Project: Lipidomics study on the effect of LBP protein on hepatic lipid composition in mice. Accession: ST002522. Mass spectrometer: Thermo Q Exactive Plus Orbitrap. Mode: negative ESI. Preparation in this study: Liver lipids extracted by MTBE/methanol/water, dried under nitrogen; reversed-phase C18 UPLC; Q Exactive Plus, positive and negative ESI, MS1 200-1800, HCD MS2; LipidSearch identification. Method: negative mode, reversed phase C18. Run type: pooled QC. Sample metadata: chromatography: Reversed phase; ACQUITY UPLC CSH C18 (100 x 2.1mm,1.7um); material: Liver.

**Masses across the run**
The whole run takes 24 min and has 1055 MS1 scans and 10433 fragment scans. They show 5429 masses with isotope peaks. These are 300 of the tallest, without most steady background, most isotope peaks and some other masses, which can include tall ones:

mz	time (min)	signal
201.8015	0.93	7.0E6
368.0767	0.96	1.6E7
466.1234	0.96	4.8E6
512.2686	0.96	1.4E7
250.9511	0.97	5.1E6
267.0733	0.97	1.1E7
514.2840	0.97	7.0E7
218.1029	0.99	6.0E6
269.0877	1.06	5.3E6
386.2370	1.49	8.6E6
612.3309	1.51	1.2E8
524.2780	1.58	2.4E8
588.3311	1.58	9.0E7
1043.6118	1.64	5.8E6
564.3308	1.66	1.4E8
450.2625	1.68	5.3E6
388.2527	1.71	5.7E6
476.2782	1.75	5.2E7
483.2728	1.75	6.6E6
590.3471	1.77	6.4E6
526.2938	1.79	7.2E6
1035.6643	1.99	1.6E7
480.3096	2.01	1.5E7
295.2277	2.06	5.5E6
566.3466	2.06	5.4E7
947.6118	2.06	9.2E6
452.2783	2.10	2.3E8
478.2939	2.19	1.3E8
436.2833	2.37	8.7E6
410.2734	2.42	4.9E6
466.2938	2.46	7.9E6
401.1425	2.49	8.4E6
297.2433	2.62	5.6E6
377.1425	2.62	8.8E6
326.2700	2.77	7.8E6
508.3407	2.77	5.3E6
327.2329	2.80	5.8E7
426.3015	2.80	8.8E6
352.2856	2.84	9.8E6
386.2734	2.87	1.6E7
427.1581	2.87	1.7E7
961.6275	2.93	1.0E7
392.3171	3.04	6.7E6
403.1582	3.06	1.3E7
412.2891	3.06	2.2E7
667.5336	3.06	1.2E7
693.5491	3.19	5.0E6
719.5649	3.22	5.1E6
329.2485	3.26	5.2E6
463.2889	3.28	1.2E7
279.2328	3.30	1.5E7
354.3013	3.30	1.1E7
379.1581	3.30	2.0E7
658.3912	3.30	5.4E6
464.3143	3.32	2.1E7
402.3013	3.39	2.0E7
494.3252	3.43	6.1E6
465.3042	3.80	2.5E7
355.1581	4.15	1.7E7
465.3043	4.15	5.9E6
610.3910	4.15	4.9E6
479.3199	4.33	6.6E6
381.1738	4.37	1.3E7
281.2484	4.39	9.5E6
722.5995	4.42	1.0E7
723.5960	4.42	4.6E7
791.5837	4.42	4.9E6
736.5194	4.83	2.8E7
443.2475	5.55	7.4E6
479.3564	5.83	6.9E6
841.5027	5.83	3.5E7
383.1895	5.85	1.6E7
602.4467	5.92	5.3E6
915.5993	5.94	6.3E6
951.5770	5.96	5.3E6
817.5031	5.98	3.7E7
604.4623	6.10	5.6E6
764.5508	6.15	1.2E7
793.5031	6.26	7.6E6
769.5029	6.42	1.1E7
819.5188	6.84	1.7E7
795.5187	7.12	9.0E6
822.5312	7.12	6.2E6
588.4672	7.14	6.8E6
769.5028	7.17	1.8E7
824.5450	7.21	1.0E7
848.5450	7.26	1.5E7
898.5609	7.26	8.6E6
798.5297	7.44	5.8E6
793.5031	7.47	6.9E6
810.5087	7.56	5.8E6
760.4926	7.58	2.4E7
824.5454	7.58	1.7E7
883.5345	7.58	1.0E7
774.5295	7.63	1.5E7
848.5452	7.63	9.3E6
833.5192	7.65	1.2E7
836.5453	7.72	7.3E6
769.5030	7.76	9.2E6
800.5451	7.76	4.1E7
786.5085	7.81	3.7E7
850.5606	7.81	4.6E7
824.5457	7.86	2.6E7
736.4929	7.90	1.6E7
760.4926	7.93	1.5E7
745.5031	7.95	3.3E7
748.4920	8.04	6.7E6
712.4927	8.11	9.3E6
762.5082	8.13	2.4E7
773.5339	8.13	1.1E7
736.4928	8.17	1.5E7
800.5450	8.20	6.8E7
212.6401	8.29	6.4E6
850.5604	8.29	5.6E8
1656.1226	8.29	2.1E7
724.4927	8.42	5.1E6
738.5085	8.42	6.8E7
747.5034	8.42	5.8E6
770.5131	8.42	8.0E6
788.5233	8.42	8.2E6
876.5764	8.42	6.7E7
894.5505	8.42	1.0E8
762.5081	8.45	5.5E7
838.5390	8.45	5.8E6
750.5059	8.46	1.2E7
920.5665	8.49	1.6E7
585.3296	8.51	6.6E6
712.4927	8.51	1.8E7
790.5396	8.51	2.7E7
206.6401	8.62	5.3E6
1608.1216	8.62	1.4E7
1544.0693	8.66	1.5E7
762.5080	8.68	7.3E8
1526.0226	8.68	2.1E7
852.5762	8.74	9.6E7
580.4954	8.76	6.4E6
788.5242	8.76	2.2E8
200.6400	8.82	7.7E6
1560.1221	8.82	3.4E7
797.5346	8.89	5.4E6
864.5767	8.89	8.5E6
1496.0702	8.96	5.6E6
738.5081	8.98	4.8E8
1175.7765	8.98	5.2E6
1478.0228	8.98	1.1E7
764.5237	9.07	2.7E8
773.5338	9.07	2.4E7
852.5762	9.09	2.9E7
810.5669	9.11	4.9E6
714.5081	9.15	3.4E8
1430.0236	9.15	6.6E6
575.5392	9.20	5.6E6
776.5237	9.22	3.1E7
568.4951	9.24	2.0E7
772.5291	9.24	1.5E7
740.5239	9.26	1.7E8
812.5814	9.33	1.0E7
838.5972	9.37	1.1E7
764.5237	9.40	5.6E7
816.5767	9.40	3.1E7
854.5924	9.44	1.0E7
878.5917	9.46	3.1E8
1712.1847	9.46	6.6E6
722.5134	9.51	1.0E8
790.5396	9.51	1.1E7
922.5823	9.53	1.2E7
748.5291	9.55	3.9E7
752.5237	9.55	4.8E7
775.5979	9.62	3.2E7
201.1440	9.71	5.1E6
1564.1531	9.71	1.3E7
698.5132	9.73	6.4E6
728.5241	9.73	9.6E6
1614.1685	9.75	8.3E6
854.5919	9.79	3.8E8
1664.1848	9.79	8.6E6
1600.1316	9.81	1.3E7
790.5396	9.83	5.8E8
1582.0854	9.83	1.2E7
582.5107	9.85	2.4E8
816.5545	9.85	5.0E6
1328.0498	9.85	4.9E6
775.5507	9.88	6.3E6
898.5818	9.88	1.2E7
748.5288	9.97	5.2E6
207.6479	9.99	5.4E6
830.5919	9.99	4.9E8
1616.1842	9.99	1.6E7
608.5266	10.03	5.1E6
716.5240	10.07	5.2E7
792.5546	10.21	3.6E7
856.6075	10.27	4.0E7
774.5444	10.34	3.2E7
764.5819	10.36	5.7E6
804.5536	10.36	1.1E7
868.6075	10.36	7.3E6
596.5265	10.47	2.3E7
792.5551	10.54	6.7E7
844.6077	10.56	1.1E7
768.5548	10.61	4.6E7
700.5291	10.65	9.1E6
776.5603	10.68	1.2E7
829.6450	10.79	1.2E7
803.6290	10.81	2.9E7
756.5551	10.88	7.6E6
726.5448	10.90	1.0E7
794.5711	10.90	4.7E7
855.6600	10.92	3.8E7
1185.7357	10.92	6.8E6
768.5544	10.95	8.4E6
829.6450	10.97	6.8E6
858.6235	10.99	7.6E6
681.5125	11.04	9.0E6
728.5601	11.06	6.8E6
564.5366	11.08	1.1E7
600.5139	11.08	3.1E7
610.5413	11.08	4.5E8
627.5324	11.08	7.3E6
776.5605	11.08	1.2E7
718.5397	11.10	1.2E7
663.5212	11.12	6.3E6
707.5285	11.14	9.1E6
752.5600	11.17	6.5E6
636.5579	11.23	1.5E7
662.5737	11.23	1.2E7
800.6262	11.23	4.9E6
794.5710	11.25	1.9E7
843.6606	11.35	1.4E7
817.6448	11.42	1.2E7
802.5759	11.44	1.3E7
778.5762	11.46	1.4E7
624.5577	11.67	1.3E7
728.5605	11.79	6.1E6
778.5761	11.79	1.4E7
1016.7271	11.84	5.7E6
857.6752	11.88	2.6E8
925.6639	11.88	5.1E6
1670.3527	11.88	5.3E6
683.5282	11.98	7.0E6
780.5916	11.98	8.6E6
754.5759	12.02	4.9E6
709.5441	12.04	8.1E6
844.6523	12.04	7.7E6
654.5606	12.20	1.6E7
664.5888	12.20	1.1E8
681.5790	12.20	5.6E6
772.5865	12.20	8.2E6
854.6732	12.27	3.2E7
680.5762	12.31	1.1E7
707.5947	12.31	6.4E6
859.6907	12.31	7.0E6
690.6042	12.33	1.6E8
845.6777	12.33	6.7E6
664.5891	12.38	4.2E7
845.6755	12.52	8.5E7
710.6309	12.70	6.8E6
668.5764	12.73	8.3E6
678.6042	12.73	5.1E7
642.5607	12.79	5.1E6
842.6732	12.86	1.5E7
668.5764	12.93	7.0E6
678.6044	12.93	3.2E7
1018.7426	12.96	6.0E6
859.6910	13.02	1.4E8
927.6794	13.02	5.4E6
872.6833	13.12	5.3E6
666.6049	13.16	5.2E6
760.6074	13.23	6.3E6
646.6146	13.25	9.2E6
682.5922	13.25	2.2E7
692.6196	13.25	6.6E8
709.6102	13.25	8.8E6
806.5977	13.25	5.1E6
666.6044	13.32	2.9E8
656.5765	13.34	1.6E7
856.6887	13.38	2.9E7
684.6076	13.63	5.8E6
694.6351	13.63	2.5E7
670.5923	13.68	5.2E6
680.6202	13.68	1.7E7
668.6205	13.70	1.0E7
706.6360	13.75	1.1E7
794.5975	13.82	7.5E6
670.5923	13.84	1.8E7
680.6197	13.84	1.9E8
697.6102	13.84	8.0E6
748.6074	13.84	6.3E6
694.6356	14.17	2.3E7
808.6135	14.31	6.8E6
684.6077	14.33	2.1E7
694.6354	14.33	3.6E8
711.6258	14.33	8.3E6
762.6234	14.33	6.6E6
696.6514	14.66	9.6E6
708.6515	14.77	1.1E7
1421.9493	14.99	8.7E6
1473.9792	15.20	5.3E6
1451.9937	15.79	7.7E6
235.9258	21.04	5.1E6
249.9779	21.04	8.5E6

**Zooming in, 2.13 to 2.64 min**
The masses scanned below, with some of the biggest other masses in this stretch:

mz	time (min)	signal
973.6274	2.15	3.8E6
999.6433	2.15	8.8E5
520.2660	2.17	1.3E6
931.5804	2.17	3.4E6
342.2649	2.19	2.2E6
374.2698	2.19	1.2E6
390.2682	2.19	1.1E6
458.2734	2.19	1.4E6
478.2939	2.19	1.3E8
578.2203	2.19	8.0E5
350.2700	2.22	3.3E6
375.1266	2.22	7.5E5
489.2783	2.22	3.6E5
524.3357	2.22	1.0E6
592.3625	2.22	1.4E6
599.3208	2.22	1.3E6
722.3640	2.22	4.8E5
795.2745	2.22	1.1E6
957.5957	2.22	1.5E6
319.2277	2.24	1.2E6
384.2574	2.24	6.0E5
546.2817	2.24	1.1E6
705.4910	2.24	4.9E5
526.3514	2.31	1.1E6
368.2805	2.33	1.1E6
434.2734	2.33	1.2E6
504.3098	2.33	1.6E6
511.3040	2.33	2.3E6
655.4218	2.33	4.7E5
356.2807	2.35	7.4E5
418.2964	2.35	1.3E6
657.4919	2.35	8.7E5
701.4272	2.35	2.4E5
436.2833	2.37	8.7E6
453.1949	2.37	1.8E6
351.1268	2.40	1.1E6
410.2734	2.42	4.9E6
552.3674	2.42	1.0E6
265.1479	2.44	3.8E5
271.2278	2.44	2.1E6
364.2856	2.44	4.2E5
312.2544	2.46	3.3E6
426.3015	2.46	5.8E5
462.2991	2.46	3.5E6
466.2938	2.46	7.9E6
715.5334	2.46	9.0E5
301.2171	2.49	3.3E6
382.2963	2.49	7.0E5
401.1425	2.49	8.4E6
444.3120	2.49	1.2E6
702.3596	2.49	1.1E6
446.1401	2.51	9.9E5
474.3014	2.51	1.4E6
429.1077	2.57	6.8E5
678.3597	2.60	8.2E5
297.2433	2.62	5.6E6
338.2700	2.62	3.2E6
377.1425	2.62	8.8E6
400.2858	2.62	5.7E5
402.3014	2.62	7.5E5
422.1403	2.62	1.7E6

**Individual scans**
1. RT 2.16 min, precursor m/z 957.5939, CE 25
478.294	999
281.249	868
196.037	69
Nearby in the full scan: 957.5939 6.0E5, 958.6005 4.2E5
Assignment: Ion formula probably C46H91N2O14P2-. Confidence 0.83.
Peak formulas, by exact mass:
196.037 = C5H11NO5P-
281.249 = C18H33O2-
478.294 = C23H45NO7P-

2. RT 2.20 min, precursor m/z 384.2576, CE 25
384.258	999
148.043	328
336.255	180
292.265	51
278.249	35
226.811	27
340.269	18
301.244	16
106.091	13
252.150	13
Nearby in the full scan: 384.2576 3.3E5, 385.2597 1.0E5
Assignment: Tentatively the lipid FA 16:1 amide of methionine (C21H39NO3S, [M-H]-). Confidence 0.61.
Peak formulas, by exact mass:
148.043 = C5H10NO2S-
278.249 = C18H32NO-
292.265 = C19H34NO- (loss of C2H4O2S)
336.255 = C20H34NO3- (loss of CH4S)
384.258 = C21H38NO3S- (precursor)

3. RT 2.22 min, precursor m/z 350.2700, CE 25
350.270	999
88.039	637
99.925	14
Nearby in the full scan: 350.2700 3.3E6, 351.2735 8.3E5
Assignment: Ion formula probably C21H36NO3-.

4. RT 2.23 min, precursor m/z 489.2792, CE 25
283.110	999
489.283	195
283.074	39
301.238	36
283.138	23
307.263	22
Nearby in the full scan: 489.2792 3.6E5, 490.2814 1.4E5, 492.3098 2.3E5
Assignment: Ion formula probably C28H42O5P-. This scan alone may not settle the call. Confidence 0.80.
Peak formulas, by exact mass:
283.110 = C14H20O4P-
489.283 = C28H42O5P- (precursor)

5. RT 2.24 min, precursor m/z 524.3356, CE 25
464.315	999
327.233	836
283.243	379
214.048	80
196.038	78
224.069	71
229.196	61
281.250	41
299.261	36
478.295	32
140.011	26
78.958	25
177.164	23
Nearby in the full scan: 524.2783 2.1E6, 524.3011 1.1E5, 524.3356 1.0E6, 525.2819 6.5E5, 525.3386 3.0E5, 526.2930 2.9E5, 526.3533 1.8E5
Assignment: Neutral losses: C2H4O2 to 464.315. Ranked ion formulas (unconfirmed): C25H51NO8P- 0.87. Assuming C25H51NO8P-: assigned product ions: 464.315 C23H47NO6P-, 327.233 C22H31O2-, 283.243 C21H31-, 229.196 C17H25-, 224.069 C7H15NO5P-, 214.048 C5H13NO6P-, 196.038 C5H11NO5P-. The spectrum may be mixed.

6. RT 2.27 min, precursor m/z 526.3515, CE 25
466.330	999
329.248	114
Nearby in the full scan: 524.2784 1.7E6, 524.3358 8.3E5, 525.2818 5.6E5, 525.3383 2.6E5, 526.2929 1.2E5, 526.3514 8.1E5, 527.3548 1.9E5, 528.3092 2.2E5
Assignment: Tentatively the lipid LPC O-16:0 (C24H52NO6P, [M+HCOO]-). Confidence 0.60.
Peak formulas, by exact mass:
329.248 = C22H33O2-
466.330 = C23H49NO6P- (loss of C2H4O2)

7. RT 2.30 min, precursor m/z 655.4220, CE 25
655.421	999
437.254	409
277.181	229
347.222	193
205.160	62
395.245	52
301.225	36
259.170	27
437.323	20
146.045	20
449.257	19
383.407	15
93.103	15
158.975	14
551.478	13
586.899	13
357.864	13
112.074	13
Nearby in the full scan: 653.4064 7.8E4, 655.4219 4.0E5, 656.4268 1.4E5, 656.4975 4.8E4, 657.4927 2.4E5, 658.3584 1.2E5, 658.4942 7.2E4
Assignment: [M-H]- of C39H60O8; a weak lead is CC(C)(C)c1cc(CCC(=O)OCC(CO)(CO)COC(=O)CCc2cc(C(C)(C)C)c(O)c(C(C)(C)C)c2)cc(C(C)(C)C)c1O or something close to it. Confidence 0.53.
Peak formulas, by exact mass:
205.160 = C14H21O-
259.170 = C17H23O2-
277.181 = C17H25O3-
347.222 = C21H31O4-
437.254 = C24H37O7-
655.421 = C39H59O8- (precursor)
Possible structures for C39H60O8 [M-H]- (probability):
CC(C)(C)c1cc(CCC(=O)OCC(CO)(CO)COC(=O)CCc2cc(C(C)(C)C)c(O)c(C(C)(C)C)c2)cc(C(C)(C)C)c1O, p=0.38
none of these, p=0.62

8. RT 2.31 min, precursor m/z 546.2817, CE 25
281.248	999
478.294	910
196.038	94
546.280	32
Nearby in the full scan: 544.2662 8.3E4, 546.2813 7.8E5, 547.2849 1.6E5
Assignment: Ion formula probably C24H46NNaO9P-. Another ion of the same compound would help confirm this. Confidence 0.89.
Peak formulas, by exact mass:
281.248 = C18H33O2-
478.294 = C23H45NO7P- (loss of CHNaO2)
546.280 = C24H46NNaO9P- (precursor)

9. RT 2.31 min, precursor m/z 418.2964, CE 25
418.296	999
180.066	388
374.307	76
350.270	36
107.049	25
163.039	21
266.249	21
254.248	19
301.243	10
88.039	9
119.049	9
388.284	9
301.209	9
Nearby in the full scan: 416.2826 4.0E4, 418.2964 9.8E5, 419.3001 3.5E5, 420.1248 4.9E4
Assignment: Likely Tyr-C16:0, CCCCCCCCCCCCCCCC(=O)NC(Cc1ccc(O)cc1)C(=O)O or a close isomer (C25H41NO4, [M-H]-). Confidence 0.83. Likely class: Carboxylic acids and derivatives.
Peak formulas, by exact mass:
180.066 = C9H10NO3-
254.248 = C16H32NO-
266.249 = C17H32NO-
350.270 = C21H36NO3- (loss of C4H4O)
374.307 = C24H40NO2- (loss of CO2)
418.296 = C25H40NO4- (precursor)

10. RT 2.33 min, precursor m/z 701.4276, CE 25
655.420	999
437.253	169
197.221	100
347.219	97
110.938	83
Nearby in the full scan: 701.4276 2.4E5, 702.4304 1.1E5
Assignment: Appears at about the same time as scan 7, and the two masses fit one molecule, C39H60O8, as [M-H]- there and [M+HCOO]- here. The ion is then C40H61O10-.
Peak formulas, by exact mass:
655.420 = C39H59O8- (loss of CH2O2)

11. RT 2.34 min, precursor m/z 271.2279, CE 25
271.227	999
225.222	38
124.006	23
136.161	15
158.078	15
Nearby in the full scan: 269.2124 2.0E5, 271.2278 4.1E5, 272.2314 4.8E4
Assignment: Ion formula C16H31O3-; adduct and structure open.

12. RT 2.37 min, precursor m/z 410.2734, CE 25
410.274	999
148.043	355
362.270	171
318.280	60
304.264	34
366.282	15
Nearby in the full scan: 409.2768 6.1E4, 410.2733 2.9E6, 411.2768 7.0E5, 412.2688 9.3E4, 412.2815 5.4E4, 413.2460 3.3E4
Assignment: Likely the lipid FA 18:2 amide of methionine (C23H41NO3S, [M-H]-). Confidence 0.72.
Peak formulas, by exact mass:
148.043 = C5H10NO2S-
304.264 = C20H34NO-
318.280 = C21H36NO- (loss of C2H4O2S)
362.270 = C22H36NO3- (loss of CH4S)
410.274 = C23H40NO3S- (precursor)

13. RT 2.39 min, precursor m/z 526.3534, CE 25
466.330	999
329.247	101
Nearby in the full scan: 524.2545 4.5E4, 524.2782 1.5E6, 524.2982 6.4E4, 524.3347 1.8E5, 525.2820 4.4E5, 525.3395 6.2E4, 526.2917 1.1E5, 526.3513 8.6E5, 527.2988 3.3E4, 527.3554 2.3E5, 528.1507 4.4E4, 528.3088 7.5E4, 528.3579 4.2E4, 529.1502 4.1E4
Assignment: Tentatively the lipid LPC O-16:0 (C24H52NO6P, [M+HCOO]-). Confidence 0.60.
Peak formulas, by exact mass:
329.247 = C22H33O2-
466.330 = C23H49NO6P- (loss of C2H4O2)

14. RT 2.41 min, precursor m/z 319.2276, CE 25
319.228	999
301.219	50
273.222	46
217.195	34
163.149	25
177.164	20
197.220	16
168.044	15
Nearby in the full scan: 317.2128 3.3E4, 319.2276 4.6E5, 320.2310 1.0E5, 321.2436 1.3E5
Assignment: Ion formula C20H31O3-; adduct and structure open. Confidence 1.00.
Peak formulas, by exact mass:
163.149 = C12H19-
177.164 = C13H21-
217.195 = C16H25-
273.222 = C19H29O- (loss of CH2O2)
319.228 = C20H31O3- (precursor)

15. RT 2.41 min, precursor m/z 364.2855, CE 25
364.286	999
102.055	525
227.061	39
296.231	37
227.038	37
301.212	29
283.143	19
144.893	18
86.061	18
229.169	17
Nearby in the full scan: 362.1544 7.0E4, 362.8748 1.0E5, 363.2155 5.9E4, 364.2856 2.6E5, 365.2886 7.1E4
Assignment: Ion formula probably C22H38NO3-. Another ion of the same compound would help confirm this. Confidence 0.86.
Peak formulas, by exact mass:
102.055 = C4H8NO2-
364.286 = C22H38NO3- (precursor)

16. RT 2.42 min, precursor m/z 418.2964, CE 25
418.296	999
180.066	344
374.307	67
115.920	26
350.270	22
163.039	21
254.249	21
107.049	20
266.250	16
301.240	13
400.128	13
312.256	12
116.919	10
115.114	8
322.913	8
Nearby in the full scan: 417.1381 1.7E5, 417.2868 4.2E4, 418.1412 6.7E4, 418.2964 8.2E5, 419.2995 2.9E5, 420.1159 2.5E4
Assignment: Likely Tyr-C16:0, CCCCCCCCCCCCCCCC(=O)NC(Cc1ccc(O)cc1)C(=O)O or a close isomer (C25H41NO4, [M-H]-). Confidence 0.83.
Peak formulas, by exact mass:
180.066 = C9H10NO3-
254.249 = C16H32NO-
266.250 = C17H32NO-
350.270 = C21H36NO3- (loss of C4H4O)
374.307 = C24H40NO2- (loss of CO2)
418.296 = C25H40NO4- (precursor)

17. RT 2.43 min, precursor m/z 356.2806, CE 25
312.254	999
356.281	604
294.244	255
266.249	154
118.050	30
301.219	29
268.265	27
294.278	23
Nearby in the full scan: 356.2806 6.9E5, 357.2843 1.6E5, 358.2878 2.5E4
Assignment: [M-H]- of C20H39NO4; a weak lead is Thr-C16:0, CCCCCCCCCCCCCCCC(=O)NC(C(=O)O)C(C)O or something close to it. Confidence 0.60.
Peak formulas, by exact mass:
266.249 = C17H32NO- (loss of C3H6O3)
294.244 = C18H32NO2- (loss of C2H6O2)
312.254 = C18H34NO3- (loss of C2H4O)
356.281 = C20H38NO4- (precursor)

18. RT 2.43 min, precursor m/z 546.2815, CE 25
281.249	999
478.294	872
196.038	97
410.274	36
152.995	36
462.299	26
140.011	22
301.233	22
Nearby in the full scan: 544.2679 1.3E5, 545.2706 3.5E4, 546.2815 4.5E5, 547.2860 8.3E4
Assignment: Ion formula probably C24H46NNaO9P-. Another ion of the same compound would help confirm this. Confidence 0.86.
Peak formulas, by exact mass:
281.249 = C18H33O2-
478.294 = C23H45NO7P- (loss of CHNaO2)

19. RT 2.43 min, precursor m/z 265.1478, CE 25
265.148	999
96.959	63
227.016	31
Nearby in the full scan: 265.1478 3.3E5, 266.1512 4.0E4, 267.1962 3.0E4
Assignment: Likely inorganic or metal-containing ion. This scan alone may not settle the call. Confidence 0.78.

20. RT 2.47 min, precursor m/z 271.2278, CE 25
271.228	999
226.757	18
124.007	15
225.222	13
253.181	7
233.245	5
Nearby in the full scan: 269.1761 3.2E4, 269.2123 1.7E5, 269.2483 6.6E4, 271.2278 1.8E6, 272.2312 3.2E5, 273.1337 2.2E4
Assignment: Ion formula probably C16H31O3-.

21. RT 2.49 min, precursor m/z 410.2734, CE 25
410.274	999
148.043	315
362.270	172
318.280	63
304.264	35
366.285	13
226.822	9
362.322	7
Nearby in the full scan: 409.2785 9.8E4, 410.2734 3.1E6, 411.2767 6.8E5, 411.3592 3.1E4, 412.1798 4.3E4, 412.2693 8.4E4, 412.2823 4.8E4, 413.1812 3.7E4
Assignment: Likely the lipid FA 18:2 amide of methionine (C23H41NO3S, [M-H]-). Confidence 0.72.
Peak formulas, by exact mass:
148.043 = C5H10NO2S-
304.264 = C20H34NO-
318.280 = C21H36NO- (loss of C2H4O2S)
362.270 = C22H36NO3- (loss of CH4S)
410.274 = C23H40NO3S- (precursor)

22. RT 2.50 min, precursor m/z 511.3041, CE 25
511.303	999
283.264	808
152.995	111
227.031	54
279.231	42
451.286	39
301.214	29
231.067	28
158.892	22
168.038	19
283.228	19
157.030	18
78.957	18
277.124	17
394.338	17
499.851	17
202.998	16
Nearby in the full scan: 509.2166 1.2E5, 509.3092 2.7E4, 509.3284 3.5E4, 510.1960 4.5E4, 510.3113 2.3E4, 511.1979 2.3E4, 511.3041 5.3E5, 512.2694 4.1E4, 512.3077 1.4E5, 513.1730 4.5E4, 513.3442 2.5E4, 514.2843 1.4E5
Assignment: Tentatively the lipid LPG 18:0 (C24H49O9P, [M-H]-). Confidence 0.58.
Peak formulas, by exact mass:
152.995 = C3H6O5P-
283.264 = C18H35O2-
511.303 = C24H48O9P- (precursor)

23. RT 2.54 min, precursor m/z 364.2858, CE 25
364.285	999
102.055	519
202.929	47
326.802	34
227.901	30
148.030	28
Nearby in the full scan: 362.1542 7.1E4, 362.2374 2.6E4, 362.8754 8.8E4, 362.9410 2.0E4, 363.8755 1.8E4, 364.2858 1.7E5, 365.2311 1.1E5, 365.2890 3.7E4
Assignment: Tentatively the lipid FA 18:2 amide of gamma-aminobutyric acid (C22H39NO3, [M-H]-). Confidence 0.53.
Peak formulas, by exact mass:
102.055 = C4H8NO2-
364.285 = C22H38NO3- (precursor)

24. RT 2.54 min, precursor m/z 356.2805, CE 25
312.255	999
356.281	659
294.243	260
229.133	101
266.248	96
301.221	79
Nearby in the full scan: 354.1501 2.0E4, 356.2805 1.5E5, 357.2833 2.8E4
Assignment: [M-H]- of C20H39NO4; a weak lead is Thr-C16:0, CCCCCCCCCCCCCCCC(=O)NC(C(=O)O)C(C)O or something close to it. Confidence 0.59.
Peak formulas, by exact mass:
266.248 = C17H32NO- (loss of C3H6O3)
294.243 = C18H32NO2- (loss of C2H6O2)
312.255 = C18H34NO3- (loss of C2H4O)
356.281 = C20H38NO4- (precursor)

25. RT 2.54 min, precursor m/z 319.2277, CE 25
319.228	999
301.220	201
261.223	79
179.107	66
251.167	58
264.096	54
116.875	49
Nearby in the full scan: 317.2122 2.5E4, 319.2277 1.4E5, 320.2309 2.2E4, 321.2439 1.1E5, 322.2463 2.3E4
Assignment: Ion formula C20H31O3-; adduct and structure open. This scan alone may not settle the call.

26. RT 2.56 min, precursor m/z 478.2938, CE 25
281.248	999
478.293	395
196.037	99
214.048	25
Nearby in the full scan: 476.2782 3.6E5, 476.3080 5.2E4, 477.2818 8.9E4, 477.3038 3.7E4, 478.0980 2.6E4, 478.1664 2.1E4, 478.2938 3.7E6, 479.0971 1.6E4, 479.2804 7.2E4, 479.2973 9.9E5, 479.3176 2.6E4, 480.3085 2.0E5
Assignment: Level 3: LPE 18:1 | C23H46NO7P | [M-H]-.
Peak formulas, by exact mass:
196.037 = C5H11NO5P-
281.248 = C18H33O2-
478.293 = C23H45NO7P- (precursor)

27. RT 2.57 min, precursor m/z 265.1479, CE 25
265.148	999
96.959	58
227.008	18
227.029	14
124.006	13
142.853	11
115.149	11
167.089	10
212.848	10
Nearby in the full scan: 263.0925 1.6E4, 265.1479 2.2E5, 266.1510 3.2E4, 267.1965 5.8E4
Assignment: Likely inorganic or metal-containing ion. This scan alone may not settle the call. Confidence 0.78.

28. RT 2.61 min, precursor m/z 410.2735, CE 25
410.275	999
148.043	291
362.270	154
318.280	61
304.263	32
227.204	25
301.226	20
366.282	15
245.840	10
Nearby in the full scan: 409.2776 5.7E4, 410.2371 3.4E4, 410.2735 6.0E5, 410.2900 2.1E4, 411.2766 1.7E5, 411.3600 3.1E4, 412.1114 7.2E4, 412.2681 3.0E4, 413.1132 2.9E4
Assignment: Likely the lipid FA 18:2 amide of methionine (C23H41NO3S, [M-H]-). Confidence 0.72.
Peak formulas, by exact mass:
148.043 = C5H10NO2S-
304.263 = C20H34NO-
318.280 = C21H36NO- (loss of C2H4O2S)
362.270 = C22H36NO3- (loss of CH4S)
410.275 = C23H40NO3S- (precursor)

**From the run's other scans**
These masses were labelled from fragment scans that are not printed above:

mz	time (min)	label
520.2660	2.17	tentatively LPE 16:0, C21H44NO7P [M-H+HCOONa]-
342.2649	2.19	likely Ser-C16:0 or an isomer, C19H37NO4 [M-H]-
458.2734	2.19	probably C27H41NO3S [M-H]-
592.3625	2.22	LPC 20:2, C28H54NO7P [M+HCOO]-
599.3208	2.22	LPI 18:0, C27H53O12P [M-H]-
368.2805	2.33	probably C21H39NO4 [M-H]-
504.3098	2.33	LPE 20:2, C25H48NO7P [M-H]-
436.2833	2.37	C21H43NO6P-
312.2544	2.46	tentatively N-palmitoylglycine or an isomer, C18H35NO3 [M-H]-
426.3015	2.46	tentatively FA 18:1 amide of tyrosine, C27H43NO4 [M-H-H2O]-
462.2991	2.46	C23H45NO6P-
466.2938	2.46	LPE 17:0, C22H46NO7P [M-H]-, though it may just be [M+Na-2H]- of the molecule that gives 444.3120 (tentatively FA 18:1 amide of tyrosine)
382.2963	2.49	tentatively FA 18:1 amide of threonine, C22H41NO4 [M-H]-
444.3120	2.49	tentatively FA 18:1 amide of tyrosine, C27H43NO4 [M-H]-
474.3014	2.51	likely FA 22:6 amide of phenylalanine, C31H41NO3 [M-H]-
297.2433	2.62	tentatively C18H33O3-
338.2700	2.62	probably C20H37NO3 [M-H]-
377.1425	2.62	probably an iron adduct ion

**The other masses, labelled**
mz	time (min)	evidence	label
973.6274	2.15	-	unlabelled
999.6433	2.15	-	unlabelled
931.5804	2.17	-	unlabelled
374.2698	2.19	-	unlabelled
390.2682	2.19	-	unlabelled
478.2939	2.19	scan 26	LPE 18:1, C23H46NO7P [M-H]-
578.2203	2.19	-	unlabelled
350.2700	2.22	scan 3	tentatively C21H36NO3-
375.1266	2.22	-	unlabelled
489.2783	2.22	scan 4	tentatively C28H42O5P-
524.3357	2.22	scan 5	unlabelled
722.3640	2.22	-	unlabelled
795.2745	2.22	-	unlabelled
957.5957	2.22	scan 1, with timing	probably [2M-H]- of the molecule that gives 478.2939 (LPE 18:1)
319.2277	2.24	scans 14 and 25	C20H31O3-
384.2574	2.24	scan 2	tentatively FA 16:1 amide of methionine, C21H39NO3S [M-H]-
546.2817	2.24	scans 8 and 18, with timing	probably [M-H+HCOONa]- of the molecule that gives 478.2939 (LPE 18:1)
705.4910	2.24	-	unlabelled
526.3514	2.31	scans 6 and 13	tentatively LPC O-16:0, C24H52NO6P [M+HCOO]-
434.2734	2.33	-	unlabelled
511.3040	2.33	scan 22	tentatively LPG 18:0, C24H49O9P [M-H]-
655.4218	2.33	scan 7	tentatively CC(C)(C)c1cc(CCC(=O)OCC(CO)(CO)COC(=O)CCc2cc(C(C)(C)C)c(O)c(C(C)(C)C)c2)cc(C(C)(C)C)c1O or an isomer, C39H60O8 [M-H]-, usually a lab contaminant
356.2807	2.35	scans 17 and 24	tentatively Thr-C16:0 or an isomer, C20H39NO4 [M-H]-
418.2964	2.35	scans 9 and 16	likely Tyr-C16:0 or an isomer, C25H41NO4 [M-H]-
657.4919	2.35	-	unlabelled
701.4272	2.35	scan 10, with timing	probably [M+HCOO]- of the molecule that gives 655.4218 (C39H60O8), usually a lab contaminant
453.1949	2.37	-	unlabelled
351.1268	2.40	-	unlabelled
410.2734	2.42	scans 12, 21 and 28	likely FA 18:2 amide of methionine, C23H41NO3S [M-H]-
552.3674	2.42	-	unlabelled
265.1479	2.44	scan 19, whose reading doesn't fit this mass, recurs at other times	unlabelled (perhaps background, or a peak's tail)
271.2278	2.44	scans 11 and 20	probably C16H31O3-
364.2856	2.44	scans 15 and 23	tentatively FA 18:2 amide of gamma-aminobutyric acid, C22H39NO3 [M-H]-
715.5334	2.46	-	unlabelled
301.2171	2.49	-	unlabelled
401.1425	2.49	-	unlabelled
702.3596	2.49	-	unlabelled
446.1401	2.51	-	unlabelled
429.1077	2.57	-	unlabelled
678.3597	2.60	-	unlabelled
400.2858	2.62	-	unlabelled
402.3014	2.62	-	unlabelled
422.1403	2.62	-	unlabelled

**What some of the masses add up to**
- At 2.19 min, 3 masses probably come from one molecule, LPE 18:1 (C23H46NO7P): 478.2939 [M-H]-, 546.2817 [M-H+HCOONa]- and 957.5957 [2M-H]-.
- At 2.33 min, 2 masses probably come from one molecule, tentatively CC(C)(C)c1cc(CCC(=O)OCC(CO)(CO)COC(=O)CCc2cc(C(C)(C)C)c(O)c(C(C)(C)C)c2)cc(C(C)(C)C)c1O or an isomer (C39H60O8), usually a lab contaminant: 655.4218 [M-H]- and 701.4272 [M+HCOO]-.